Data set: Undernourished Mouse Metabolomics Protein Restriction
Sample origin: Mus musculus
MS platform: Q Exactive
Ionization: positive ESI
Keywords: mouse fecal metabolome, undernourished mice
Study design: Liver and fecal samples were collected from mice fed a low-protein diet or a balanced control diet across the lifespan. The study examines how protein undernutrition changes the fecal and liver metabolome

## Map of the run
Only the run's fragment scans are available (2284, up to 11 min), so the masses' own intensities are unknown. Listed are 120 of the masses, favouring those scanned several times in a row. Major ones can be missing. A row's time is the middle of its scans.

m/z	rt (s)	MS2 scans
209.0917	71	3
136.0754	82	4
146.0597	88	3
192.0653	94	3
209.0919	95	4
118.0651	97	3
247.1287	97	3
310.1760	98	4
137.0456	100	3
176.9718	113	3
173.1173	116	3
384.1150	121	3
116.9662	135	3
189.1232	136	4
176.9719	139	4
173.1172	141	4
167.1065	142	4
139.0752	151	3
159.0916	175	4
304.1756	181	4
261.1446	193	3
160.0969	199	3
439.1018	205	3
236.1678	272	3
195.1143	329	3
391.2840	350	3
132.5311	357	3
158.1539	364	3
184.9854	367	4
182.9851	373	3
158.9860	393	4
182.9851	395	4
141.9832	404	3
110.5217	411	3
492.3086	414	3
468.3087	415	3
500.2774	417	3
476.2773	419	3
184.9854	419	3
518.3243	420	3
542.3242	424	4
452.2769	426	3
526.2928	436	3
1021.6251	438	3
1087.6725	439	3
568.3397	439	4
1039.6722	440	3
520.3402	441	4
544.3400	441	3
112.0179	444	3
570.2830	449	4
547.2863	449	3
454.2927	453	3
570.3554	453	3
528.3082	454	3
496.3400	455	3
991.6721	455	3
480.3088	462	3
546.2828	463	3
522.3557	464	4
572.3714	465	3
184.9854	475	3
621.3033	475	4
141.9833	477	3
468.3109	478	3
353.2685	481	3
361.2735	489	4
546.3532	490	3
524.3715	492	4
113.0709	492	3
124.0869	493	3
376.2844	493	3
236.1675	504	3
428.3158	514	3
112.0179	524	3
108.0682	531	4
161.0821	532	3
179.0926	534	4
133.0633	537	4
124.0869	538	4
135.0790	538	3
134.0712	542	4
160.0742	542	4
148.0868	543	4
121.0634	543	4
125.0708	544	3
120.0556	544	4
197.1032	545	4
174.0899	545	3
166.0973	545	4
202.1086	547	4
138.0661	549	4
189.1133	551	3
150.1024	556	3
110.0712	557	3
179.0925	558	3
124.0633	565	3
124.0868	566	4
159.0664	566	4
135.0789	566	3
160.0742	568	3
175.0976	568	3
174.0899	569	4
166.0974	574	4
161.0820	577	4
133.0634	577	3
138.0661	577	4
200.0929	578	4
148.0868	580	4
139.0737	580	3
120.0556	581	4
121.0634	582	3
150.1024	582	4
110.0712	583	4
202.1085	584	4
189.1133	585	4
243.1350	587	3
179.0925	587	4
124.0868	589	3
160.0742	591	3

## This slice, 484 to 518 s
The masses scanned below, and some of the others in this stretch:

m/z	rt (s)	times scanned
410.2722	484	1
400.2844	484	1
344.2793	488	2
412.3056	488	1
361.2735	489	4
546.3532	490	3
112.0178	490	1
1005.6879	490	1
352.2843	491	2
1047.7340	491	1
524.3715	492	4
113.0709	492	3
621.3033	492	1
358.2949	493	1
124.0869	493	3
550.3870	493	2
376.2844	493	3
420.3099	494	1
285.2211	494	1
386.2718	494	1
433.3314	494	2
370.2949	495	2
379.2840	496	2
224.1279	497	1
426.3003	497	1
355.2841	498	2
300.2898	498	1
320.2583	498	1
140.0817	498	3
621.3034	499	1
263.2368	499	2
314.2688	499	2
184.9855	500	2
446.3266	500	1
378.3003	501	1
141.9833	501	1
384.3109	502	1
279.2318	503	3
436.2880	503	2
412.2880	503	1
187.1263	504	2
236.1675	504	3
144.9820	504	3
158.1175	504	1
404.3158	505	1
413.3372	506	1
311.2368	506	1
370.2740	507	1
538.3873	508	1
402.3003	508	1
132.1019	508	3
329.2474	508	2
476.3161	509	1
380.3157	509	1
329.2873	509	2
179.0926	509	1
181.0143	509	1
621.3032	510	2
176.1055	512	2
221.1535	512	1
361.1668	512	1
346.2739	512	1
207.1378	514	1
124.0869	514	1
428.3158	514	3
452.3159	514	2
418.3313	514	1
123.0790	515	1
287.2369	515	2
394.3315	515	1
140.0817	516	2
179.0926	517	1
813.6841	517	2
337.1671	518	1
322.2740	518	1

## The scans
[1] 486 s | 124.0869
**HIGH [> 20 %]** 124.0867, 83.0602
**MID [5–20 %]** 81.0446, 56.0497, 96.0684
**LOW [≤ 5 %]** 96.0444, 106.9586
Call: The ion is C6H10N3+.
Annotated peaks:
- 56.0497: C3H6N+ (loss of C3H4N2)
- 81.0446: C4H5N2+ (loss of C2H5N)
- 83.0602: C4H7N2+ (loss of C2H3N)
- 124.0867: C6H10N3+ (precursor)

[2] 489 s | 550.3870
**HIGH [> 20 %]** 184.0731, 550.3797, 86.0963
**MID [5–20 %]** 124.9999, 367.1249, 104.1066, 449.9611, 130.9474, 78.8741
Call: lysophosphatidylcholine; LPC 20:1; C28H56NO7P; [M+H]+. Double-bond position and branching are not determined.
Annotated peaks:
- 86.0963: C5H12N+
- 104.1066: C5H14NO+
- 124.9999: C2H6O4P+
- 184.0731: C5H15NO4P+
- 550.3797: C28H57NO7P+ (precursor)

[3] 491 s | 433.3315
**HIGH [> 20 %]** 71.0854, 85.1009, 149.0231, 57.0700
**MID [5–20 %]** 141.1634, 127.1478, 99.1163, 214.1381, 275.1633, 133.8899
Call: The ion is C27H45O4+.
Annotated peaks:
- 57.0700: C4H9+
- 71.0854: C5H11+
- 85.1009: C6H13+
- 99.1163: C7H15+
- 127.1478: C9H19+
- 141.1634: C10H21+
- 149.0231: C8H5O3+
- 275.1633: C17H23O3+

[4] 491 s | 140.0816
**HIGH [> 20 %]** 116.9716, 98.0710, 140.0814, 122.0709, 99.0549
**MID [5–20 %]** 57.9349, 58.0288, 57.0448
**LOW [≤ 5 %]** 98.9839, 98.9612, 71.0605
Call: C6H10N3O+; most likely C6H9N3O as [M+H]+. No structure assigned.
Annotated peaks:
- 57.0448: C2H5N2+ (loss of C4H5NO)
- 58.0288: C2H4NO+ (loss of C4H6N2)
- 98.0710: C4H8N3+ (loss of C2H2O)
- 99.0549: C4H7N2O+ (loss of C2H3N)
- 122.0709: C6H8N3+ (loss of H2O)
- 140.0814: C6H10N3O+ (precursor)

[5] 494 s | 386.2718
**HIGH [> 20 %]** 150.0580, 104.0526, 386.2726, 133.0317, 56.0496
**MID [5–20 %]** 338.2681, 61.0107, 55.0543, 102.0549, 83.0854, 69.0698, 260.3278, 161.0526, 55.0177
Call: C21H40NO3S+; most likely C21H39NO3S as [M+H]+. No structure assigned.
Annotated peaks:
- 55.0177: C3H3O+
- 55.0543: C4H7+
- 56.0496: C3H6N+
- 61.0107: C2H5S+
- 69.0698: C5H9+
- 83.0854: C6H11+
- 102.0549: C4H8NO2+
- 104.0526: C4H10NS+
- 133.0317: C5H9O2S+
- 150.0580: C5H12NO2S+
- 338.2681: C20H36NO3+ (loss of CH4S)
- 386.2726: C21H40NO3S+ (precursor)

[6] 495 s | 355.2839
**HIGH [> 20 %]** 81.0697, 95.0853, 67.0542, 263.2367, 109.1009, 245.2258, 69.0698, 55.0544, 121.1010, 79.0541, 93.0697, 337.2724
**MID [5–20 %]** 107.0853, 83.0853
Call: C21H39O4+; most likely C21H38O4 as [M+H]+. No structure assigned.
Annotated peaks:
- 55.0544: C4H7+
- 67.0542: C5H7+
- 69.0698: C5H9+
- 79.0541: C6H7+
- 81.0697: C6H9+
- 83.0853: C6H11+
- 93.0697: C7H9+
- 95.0853: C7H11+
- 107.0853: C8H11+
- 109.1009: C8H13+
- 121.1010: C9H13+
- 245.2258: C18H29+
- 263.2367: C18H31O+ (loss of C3H8O3)
- 337.2724: C21H37O3+ (loss of H2O)

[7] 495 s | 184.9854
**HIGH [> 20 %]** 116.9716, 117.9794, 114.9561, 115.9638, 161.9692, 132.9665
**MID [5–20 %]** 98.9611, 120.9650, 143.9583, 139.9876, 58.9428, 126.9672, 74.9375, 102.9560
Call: Reads as inorganic or metal-containing ion.

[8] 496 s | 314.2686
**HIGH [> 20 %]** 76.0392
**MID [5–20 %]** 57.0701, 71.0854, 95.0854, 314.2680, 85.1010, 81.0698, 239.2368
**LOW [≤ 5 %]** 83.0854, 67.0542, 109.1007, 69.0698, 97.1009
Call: [M+H]+ of N-palmitoylglycine (C18H35NO3); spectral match. CCCCCCCCCCCCCCCC(=O)NCC(=O)O Chain isomers are possible.
Annotated peaks:
- 57.0701: C4H9+
- 67.0542: C5H7+
- 69.0698: C5H9+
- 71.0854: C5H11+
- 76.0392: C2H6NO2+
- 81.0698: C6H9+
- 83.0854: C6H11+
- 85.1010: C6H13+
- 95.0854: C7H11+
- 97.1009: C7H13+
- 109.1007: C8H13+
- 314.2680: C18H36NO3+ (precursor)

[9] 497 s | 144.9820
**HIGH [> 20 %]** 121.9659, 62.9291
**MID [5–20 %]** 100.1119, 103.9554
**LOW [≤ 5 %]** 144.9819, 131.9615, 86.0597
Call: Reads as inorganic or metal-containing ion.

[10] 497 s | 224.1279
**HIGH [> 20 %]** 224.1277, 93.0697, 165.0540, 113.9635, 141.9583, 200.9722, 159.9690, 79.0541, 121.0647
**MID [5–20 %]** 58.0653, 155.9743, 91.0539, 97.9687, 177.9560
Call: The ion is C12H18NO3+.
Annotated peaks:
- 58.0653: C3H8N+
- 79.0541: C6H7+
- 91.0539: C7H7+
- 93.0697: C7H9+
- 121.0647: C8H9O+
- 165.0540: C9H9O3+ (loss of C3H9N)
- 224.1277: C12H18NO3+ (precursor)

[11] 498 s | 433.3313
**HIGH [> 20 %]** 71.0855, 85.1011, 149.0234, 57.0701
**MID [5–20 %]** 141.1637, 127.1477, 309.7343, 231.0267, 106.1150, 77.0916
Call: C27H45O4+; most likely C27H44O4 as [M+H]+. No structure assigned. Class: Benzene and substituted derivatives.
Chance of each structure for C27H44O4 [M+H]+:
- CC(C)CCCCCCCOC(=O)c1ccccc1C(=O)OCCCCCCC(C)C: 0.14
- 2-O-decyl 1-O-nonyl benzene-1,2-dicarboxylate, CCCCCCCCCCOC(=O)c1ccccc1C(=O)OCCCCCCCCC: 0.09
- something else: 0.77
Annotated peaks:
- 57.0701: C4H9+
- 71.0855: C5H11+
- 85.1011: C6H13+
- 127.1477: C9H19+
- 141.1637: C10H21+
- 149.0234: C8H5O3+

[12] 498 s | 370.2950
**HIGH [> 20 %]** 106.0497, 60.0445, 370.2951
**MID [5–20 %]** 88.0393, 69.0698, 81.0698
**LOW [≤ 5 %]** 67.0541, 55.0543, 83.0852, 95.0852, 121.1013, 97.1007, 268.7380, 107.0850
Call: The ion is C21H40NO4+.
Annotated peaks:
- 60.0445: C2H6NO+
- 67.0541: C5H7+
- 69.0698: C5H9+
- 81.0698: C6H9+
- 88.0393: C3H6NO2+
- 106.0497: C3H8NO3+
- 370.2951: C21H40NO4+ (precursor)

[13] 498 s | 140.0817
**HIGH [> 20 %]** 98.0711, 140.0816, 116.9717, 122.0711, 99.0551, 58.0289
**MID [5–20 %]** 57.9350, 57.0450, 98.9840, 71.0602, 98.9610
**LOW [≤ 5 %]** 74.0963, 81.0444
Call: The ion is C6H10N3O+.
Annotated peaks:
- 57.0450: C2H5N2+ (loss of C4H5NO)
- 58.0289: C2H4NO+ (loss of C4H6N2)
- 71.0602: C3H7N2+ (loss of C3H3NO)
- 98.0711: C4H8N3+ (loss of C2H2O)
- 99.0551: C4H7N2O+ (loss of C2H3N)
- 122.0711: C6H8N3+ (loss of H2O)
- 140.0816: C6H10N3O+ (precursor)

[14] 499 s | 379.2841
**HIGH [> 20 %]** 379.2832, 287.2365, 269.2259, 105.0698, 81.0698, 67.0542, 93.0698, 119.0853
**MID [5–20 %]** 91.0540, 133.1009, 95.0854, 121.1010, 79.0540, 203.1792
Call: A weak lead: MG 20:4, C23H38O4, [M+H]+.
Annotated peaks:
- 67.0542: C5H7+
- 79.0540: C6H7+
- 81.0698: C6H9+
- 91.0540: C7H7+
- 93.0698: C7H9+
- 95.0854: C7H11+
- 105.0698: C8H9+
- 119.0853: C9H11+
- 121.1010: C9H13+
- 133.1009: C10H13+
- 203.1792: C15H23+
- 269.2259: C20H29+
- 287.2365: C20H31O+ (loss of C3H8O3)
- 379.2832: C23H39O4+ (precursor)

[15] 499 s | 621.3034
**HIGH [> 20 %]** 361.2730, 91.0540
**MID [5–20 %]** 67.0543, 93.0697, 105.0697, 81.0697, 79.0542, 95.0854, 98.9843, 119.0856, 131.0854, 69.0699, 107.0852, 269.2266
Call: A weak lead: LPI 20:4, C29H49O12P, [M+H]+.
Annotated peaks:
- 67.0543: C5H7+
- 69.0699: C5H9+
- 79.0542: C6H7+
- 81.0697: C6H9+
- 91.0540: C7H7+
- 93.0697: C7H9+
- 95.0854: C7H11+
- 98.9843: H4O4P+
- 105.0697: C8H9+
- 107.0852: C8H11+
- 119.0856: C9H11+
- 131.0854: C10H11+
- 269.2266: C20H29+
- 361.2730: C23H37O3+

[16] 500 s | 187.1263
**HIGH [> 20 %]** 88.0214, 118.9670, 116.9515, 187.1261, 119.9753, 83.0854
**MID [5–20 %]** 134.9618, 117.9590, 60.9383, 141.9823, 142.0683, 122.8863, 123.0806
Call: Likely 3-cyclohexyl-1,1-dimethylthiourea, CN(C)C(=S)NC1CCCCC1 (C9H18N2S, [M+H]+).
Chance of each structure for C9H18N2S [M+H]+:
- 3-cyclohexyl-1,1-dimethylthiourea, CN(C)C(=S)NC1CCCCC1: 0.72
- something else: 0.28
Annotated peaks:
- 83.0854: C6H11+ from *C1CCCCC1
- 88.0214: C3H6NS+ (loss of C6H13N)
- 142.0683: C7H12NS+ (loss of C2H7N)
- 187.1261: C9H19N2S+ (precursor)

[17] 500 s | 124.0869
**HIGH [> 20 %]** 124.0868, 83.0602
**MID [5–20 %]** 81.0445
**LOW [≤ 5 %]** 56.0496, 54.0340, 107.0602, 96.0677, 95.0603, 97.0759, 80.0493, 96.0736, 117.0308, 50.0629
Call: The ion is C6H10N3+.
Annotated peaks:
- 54.0340: C3H4N+ (loss of C3H6N2)
- 56.0496: C3H6N+ (loss of C3H4N2)
- 80.0493: C5H6N+ (loss of CH4N2)
- 81.0445: C4H5N2+ (loss of C2H5N)
- 83.0602: C4H7N2+ (loss of C2H3N)
- 95.0603: C5H7N2+ (loss of CH3N)
- 97.0759: C5H9N2+ (loss of HCN)
- 107.0602: C6H7N2+ (loss of NH3)
- 124.0868: C6H10N3+ (precursor)

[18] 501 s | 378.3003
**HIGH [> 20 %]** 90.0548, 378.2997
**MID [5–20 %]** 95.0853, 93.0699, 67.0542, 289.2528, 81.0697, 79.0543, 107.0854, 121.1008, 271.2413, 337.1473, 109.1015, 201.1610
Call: The ion is C23H40NO3+.
Annotated peaks:
- 67.0542: C5H7+
- 79.0543: C6H7+
- 81.0697: C6H9+
- 90.0548: C3H8NO2+
- 93.0699: C7H9+
- 95.0853: C7H11+
- 107.0854: C8H11+
- 109.1015: C8H13+
- 121.1008: C9H13+
- 271.2413: C20H31+
- 289.2528: C20H33O+ (loss of C3H7NO2)
- 378.2997: C23H40NO3+ (precursor)

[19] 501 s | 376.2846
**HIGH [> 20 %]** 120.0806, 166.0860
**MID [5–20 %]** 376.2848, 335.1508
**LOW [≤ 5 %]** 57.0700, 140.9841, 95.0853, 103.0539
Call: Neutral formula C23H37NO3 ([M+H]+); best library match N-Tetradecanoylphenylalanine, SMILES CCCCCCCCCCCCCC(=O)NC(Cc1ccccc1)C(=O)O. Chain, branch and double-bond positions are not determined.
Annotated peaks:
- 57.0700: C4H9+
- 95.0853: C7H11+
- 103.0539: C8H7+
- 120.0806: C8H10N+
- 166.0860: C9H12NO2+
- 376.2848: C23H38NO3+ (precursor)

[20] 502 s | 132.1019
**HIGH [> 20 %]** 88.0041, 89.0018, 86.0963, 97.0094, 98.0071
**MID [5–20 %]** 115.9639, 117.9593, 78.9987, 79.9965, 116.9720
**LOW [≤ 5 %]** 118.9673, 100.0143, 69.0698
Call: The ion is C6H14NO2+. Possibly formed in the source. Some main peaks are unassigned, so the spectrum may be mixed.

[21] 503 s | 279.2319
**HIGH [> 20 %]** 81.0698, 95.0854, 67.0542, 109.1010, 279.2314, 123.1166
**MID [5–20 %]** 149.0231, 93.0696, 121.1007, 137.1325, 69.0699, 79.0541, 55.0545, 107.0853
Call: The ion is C18H31O2+.
Annotated peaks:
- 55.0545: C4H7+
- 67.0542: C5H7+
- 69.0699: C5H9+
- 79.0541: C6H7+
- 81.0698: C6H9+
- 93.0696: C7H9+
- 95.0854: C7H11+
- 107.0853: C8H11+
- 109.1010: C8H13+
- 121.1007: C9H13+
- 123.1166: C9H15+
- 137.1325: C10H17+
- 279.2314: C18H31O2+ (precursor)

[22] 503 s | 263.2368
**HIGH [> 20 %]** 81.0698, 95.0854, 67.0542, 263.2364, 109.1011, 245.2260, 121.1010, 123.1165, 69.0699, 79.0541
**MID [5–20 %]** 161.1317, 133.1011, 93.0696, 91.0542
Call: The ion is C18H31O+. Class: Fatty Acyls.
Annotated peaks:
- 67.0542: C5H7+
- 69.0699: C5H9+
- 79.0541: C6H7+
- 81.0698: C6H9+
- 91.0542: C7H7+
- 93.0696: C7H9+
- 95.0854: C7H11+
- 109.1011: C8H13+
- 121.1010: C9H13+
- 123.1165: C9H15+
- 133.1011: C10H13+
- 161.1317: C12H17+
- 245.2260: C18H29+ (loss of H2O)
- 263.2364: C18H31O+ (precursor)

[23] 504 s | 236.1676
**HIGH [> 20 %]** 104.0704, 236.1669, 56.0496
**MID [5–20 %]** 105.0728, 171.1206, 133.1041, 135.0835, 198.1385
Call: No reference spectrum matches. Tentative formulas, best first: C11H26NO2S+ 0.75. Top candidate: [M+H]+ of C11H25NO2S. Under C11H26NO2S+: assigned ions: 171.1206 C10H19S+, 135.0835 C6H15OS+, 133.1041 C7H17S+, 104.0704 C4H10NO2+, 56.0496 C3H6N+.

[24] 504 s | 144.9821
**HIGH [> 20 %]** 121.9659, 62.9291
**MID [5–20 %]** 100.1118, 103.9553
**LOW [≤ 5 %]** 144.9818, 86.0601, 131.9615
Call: Reads as inorganic or metal-containing ion. A better scan would help confirm this.

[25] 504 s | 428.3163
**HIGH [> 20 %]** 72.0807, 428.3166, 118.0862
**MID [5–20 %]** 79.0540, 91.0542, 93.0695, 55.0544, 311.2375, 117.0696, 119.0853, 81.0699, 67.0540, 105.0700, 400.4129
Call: A weak lead: FA 22:6 amide of valine, C27H41NO3, [M+H]+.
Annotated peaks:
- 55.0544: C4H7+
- 67.0540: C5H7+
- 72.0807: C4H10N+
- 79.0540: C6H7+
- 81.0699: C6H9+
- 91.0542: C7H7+
- 93.0695: C7H9+
- 105.0700: C8H9+
- 117.0696: C9H9+
- 118.0862: C5H12NO2+
- 119.0853: C9H11+
- 311.2375: C22H31O+
- 428.3166: C27H42NO3+ (precursor)

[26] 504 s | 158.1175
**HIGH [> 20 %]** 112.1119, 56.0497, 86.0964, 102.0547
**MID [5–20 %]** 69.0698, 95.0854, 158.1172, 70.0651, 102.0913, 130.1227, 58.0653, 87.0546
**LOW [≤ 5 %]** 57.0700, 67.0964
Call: C8H16NO2+; most likely C8H15NO2 as [M+H]+. No structure assigned.
Chance of each structure for C8H15NO2 [M+H]+:
- 2-(ethenylamino)-4-methylpentanoic acid, C=CNC(CC(C)C)C(=O)O: 0.13
- 2-methyl-4-(2-methylpropyl)-1,3-oxazolidin-5-one, CC(C)CC1NC(C)OC1=O: 0.04
- something else: 0.83
Annotated peaks:
- 56.0497: C3H6N+
- 58.0653: C3H8N+
- 69.0698: C5H9+ (loss of C3H7NO2)
- 70.0651: C4H8N+ (loss of C4H8O2)
- 86.0964: C5H12N+ (loss of C3H4O2)
- 95.0854: C7H11+ (loss of CH5NO2)
- 102.0547: C4H8NO2+ (loss of C4H8)
- 102.0913: C5H12NO+ (loss of C3H4O)
- 112.1119: C7H14N+ (loss of CH2O2)
- 130.1227: C7H16NO+ (loss of CO)
- 158.1172: C8H16NO2+ (precursor)

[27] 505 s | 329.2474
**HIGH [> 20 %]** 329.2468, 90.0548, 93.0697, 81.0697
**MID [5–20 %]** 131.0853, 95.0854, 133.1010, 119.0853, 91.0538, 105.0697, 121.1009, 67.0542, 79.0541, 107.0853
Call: The ion is C22H33O2+.
Annotated peaks:
- 67.0542: C5H7+
- 79.0541: C6H7+
- 81.0697: C6H9+
- 91.0538: C7H7+
- 93.0697: C7H9+
- 95.0854: C7H11+
- 105.0697: C8H9+
- 107.0853: C8H11+
- 119.0853: C9H11+
- 121.1009: C9H13+
- 131.0853: C10H11+
- 133.1010: C10H13+
- 329.2468: C22H33O2+ (precursor)

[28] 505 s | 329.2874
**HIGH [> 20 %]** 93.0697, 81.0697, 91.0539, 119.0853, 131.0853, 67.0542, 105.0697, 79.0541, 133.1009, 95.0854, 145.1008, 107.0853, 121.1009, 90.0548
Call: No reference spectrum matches. No formula scored well. Fragments with one fitting formula: 121.1009 C9H13+, 119.0853 C9H11+, 107.0853 C8H11+, 105.0697 C8H9+, 95.0854 C7H11+, 93.0697 C7H9+, 91.0539 C7H7+, 90.0548 C3H8NO2+, 81.0697 C6H9+, 79.0541 C6H7+, 67.0542 C5H7+.

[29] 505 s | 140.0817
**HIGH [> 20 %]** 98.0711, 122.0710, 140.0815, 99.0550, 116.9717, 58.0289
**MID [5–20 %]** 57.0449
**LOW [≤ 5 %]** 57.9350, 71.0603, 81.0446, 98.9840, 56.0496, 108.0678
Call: C6H10N3O+; most likely C6H9N3O as [M+H]+. No structure assigned.
Chance of each structure for C6H9N3O [M+H]+:
- N-(1-methylpyrazol-4-yl)acetamide, CC(=O)Nc1cnn(C)c1: 0.07
- N-(2-methyl-1H-imidazol-5-yl)acetamide, CC(=O)Nc1cnc(C)[nH]1: 0.06
- something else: 0.87
Annotated peaks:
- 57.0449: C2H5N2+ (loss of C4H5NO)
- 58.0289: C2H4NO+ (loss of C4H6N2)
- 98.0711: C4H8N3+ (loss of C2H2O)
- 99.0550: C4H7N2O+ (loss of C2H3N)
- 122.0710: C6H8N3+ (loss of H2O)
- 140.0815: C6H10N3O+ (precursor)

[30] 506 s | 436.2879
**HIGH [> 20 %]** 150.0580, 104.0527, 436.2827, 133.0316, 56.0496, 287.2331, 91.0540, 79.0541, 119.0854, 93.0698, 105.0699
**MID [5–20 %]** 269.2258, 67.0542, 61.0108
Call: Lipid FA 20:4 amide of methionine (C25H41NO3S, [M+H]+), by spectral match. Double-bond position and branching are not determined.
Annotated peaks:
- 56.0496: C3H6N+
- 61.0108: C2H5S+
- 67.0542: C5H7+
- 79.0541: C6H7+
- 91.0540: C7H7+
- 93.0698: C7H9+
- 104.0527: C4H10NS+
- 105.0699: C8H9+
- 119.0854: C9H11+
- 133.0316: C5H9O2S+
- 150.0580: C5H12NO2S+
- 269.2258: C20H29+
- 436.2827: C25H42NO3S+ (precursor)

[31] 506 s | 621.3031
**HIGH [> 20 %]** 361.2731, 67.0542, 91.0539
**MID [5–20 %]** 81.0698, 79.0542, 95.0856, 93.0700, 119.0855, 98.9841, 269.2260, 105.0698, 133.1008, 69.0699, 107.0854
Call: A weak lead: LPI 20:4, C29H49O12P, [M+H]+.
Annotated peaks:
- 67.0542: C5H7+
- 69.0699: C5H9+
- 79.0542: C6H7+
- 81.0698: C6H9+
- 91.0539: C7H7+
- 93.0700: C7H9+
- 95.0856: C7H11+
- 98.9841: H4O4P+
- 105.0698: C8H9+
- 107.0854: C8H11+
- 119.0855: C9H11+
- 133.1008: C10H13+
- 269.2260: C20H29+
- 361.2731: C23H37O3+

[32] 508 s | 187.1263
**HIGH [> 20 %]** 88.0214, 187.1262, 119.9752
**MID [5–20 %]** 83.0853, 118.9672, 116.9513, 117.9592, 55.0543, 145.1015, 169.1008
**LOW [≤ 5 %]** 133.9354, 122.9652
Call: Likely 3-cyclohexyl-1,1-dimethylthiourea, CN(C)C(=S)NC1CCCCC1 (C9H18N2S, [M+H]+).
Chance of each structure for C9H18N2S [M+H]+:
- 3-cyclohexyl-1,1-dimethylthiourea, CN(C)C(=S)NC1CCCCC1: 0.72
- something else: 0.28
Annotated peaks:
- 55.0543: C4H7+
- 83.0853: C6H11+ from *C1CCCCC1
- 88.0214: C3H6NS+ (loss of C6H13N)
- 187.1262: C9H19N2S+ (precursor)

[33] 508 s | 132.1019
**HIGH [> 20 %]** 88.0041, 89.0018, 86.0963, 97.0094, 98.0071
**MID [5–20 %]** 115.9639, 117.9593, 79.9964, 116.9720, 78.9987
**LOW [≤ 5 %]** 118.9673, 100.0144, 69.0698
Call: The ion is C6H14NO2+. Some main peaks are unassigned, so the spectrum may be mixed.

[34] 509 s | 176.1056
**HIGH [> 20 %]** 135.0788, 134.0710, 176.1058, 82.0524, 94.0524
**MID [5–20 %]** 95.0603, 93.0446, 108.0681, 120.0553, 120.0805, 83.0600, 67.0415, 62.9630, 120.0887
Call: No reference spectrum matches. No formula scored well. Fragments with one fitting formula: 134.0710 C7H8N3+, 120.0805 C8H10N+, 120.0553 C6H6N3+.

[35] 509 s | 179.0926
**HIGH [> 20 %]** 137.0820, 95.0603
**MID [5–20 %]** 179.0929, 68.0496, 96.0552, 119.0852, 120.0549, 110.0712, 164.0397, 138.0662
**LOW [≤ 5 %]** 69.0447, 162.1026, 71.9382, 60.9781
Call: C8H11N4O+; most likely C8H10N4O as [M+H]+. No structure assigned.
Annotated peaks:
- 68.0496: C4H6N+
- 69.0447: C3H5N2+
- 95.0603: C5H7N2+ (loss of C3H4N2O)
- 96.0552: C4H6N3+ (loss of C4H5NO)
- 110.0712: C5H8N3+ (loss of C3H3NO)
- 120.0549: C6H6N3+ (loss of C2H5NO)
- 137.0820: C6H9N4+ (loss of C2H2O)
- 138.0662: C6H8N3O+ (loss of C2H3N)
- 179.0929: C8H11N4O+ (precursor)

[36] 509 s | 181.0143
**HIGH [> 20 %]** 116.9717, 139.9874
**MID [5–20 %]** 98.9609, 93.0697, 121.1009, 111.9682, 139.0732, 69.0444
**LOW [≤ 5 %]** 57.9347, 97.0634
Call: Reads as inorganic or metal-containing ion.

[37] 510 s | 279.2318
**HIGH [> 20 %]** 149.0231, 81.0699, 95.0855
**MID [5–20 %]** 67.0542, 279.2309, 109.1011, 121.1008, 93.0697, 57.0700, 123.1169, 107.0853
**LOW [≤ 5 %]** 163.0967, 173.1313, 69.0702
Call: The ion is C18H31O2+.

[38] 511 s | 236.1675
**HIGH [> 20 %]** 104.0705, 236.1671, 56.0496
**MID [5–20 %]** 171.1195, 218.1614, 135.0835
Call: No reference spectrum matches. Tentative formulas, best first: C11H26NO2S+ 0.62. Top candidate: [M+H]+ of C11H25NO2S. Under C11H26NO2S+: assigned product ions: 171.1195 C10H19S+, 135.0835 C6H15OS+, 104.0705 C4H10NO2+, 56.0496 C3H6N+.

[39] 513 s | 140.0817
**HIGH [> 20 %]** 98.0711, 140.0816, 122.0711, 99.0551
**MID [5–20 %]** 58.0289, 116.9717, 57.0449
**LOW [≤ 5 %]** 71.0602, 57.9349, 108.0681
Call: C6H10N3O+; most likely C6H9N3O as [M+H]+. No structure assigned.
Annotated peaks:
- 57.0449: C2H5N2+ (loss of C4H5NO)
- 58.0289: C2H4NO+ (loss of C4H6N2)
- 71.0602: C3H7N2+ (loss of C3H3NO)
- 98.0711: C4H8N3+ (loss of C2H2O)
- 99.0551: C4H7N2O+ (loss of C2H3N)
- 122.0711: C6H8N3+ (loss of H2O)
- 140.0816: C6H10N3O+ (precursor)

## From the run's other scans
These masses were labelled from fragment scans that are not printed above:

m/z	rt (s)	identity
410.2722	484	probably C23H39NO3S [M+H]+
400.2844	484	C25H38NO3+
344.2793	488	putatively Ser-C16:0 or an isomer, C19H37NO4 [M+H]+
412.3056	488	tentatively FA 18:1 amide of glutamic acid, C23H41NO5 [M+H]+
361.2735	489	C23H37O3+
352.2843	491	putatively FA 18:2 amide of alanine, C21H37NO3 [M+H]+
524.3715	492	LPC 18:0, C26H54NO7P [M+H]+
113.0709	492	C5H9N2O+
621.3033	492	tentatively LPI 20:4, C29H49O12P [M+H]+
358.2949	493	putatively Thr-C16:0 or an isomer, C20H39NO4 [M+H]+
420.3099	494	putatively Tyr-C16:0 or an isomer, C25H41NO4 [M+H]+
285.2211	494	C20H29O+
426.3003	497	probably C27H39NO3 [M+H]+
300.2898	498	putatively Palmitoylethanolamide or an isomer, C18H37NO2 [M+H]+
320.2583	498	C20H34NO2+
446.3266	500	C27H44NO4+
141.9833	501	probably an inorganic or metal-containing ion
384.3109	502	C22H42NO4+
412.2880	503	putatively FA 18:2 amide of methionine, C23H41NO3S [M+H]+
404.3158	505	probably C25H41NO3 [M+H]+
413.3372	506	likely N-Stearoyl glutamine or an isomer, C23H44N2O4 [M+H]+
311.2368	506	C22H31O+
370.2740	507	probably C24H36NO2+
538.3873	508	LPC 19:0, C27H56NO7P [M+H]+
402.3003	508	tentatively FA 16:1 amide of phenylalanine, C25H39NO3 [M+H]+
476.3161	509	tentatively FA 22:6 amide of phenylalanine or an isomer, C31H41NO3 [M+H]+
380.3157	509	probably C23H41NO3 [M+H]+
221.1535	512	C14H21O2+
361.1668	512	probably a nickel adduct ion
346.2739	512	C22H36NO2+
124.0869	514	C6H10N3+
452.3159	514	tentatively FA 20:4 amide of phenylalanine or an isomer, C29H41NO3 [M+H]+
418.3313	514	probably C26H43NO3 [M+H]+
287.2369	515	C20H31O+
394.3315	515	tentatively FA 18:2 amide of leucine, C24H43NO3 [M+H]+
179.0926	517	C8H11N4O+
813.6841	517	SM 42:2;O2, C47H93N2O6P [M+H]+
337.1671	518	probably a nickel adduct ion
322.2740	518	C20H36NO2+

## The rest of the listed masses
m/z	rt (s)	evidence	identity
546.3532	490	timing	probably [M+Na]+ of the molecule that gives 524.3715 (LPC 18:0)
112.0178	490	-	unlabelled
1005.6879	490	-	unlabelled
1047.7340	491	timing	probably [2M+H]+ of the molecule that gives 524.3715 (LPC 18:0)
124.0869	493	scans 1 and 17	C6H10N3+
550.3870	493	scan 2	LPC 20:1, C28H56NO7P [M+H]+
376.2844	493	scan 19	putatively N-Tetradecanoylphenylalanine or an isomer, C23H37NO3 [M+H]+
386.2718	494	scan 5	probably C21H39NO3S [M+H]+
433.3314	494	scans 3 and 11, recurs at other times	probably C27H44O4 [M+H]+ (perhaps background, or a peak's tail)
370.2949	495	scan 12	C21H40NO4+
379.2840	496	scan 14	tentatively MG 20:4, C23H38O4 [M+H]+
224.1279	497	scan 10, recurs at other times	C12H18NO3+ (perhaps background, or a peak's tail)
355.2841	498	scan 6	probably C21H38O4 [M+H]+
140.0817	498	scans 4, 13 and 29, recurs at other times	probably C6H9N3O [M+H]+ (perhaps background, or a peak's tail)
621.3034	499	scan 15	tentatively LPI 20:4, C29H49O12P [M+H]+
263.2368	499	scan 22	C18H31O+
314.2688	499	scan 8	putatively N-palmitoylglycine or an isomer, C18H35NO3 [M+H]+
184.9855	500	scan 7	probably an inorganic or metal-containing ion
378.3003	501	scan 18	C23H40NO3+
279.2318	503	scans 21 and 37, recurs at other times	C18H31O2+ (perhaps background, or a peak's tail)
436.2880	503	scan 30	putatively FA 20:4 amide of methionine, C25H41NO3S [M+H]+
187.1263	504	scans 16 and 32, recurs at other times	likely 3-cyclohexyl-1,1-dimethylthiourea, C9H18N2S [M+H]+ (perhaps background, or a peak's tail)
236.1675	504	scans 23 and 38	unlabelled
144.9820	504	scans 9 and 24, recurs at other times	probably an inorganic or metal-containing ion (perhaps background, or a peak's tail)
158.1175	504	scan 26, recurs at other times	probably C8H15NO2 [M+H]+ (perhaps background, or a peak's tail)
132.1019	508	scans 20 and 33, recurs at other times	probably C6H14NO2+ (the spectrum may be mixed) (perhaps background, or a peak's tail)
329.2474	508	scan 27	C22H33O2+
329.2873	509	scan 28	unlabelled
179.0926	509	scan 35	probably C8H10N4O [M+H]+
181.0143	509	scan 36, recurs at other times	probably an inorganic or metal-containing ion (perhaps background, or a peak's tail)
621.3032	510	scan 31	tentatively LPI 20:4, C29H49O12P [M+H]+
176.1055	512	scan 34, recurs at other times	unlabelled (perhaps background, or a peak's tail)
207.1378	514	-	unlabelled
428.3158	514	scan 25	tentatively FA 22:6 amide of valine, C27H41NO3 [M+H]+
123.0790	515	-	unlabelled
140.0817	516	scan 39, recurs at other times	probably C6H9N3O [M+H]+ (perhaps background, or a peak's tail)

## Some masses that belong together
- At 492 s, 3 masses probably come from one molecule, LPC 18:0 (C26H54NO7P): 524.3715 [M+H]+, 546.3532 [M+Na]+ and 1047.7340 [2M+H]+.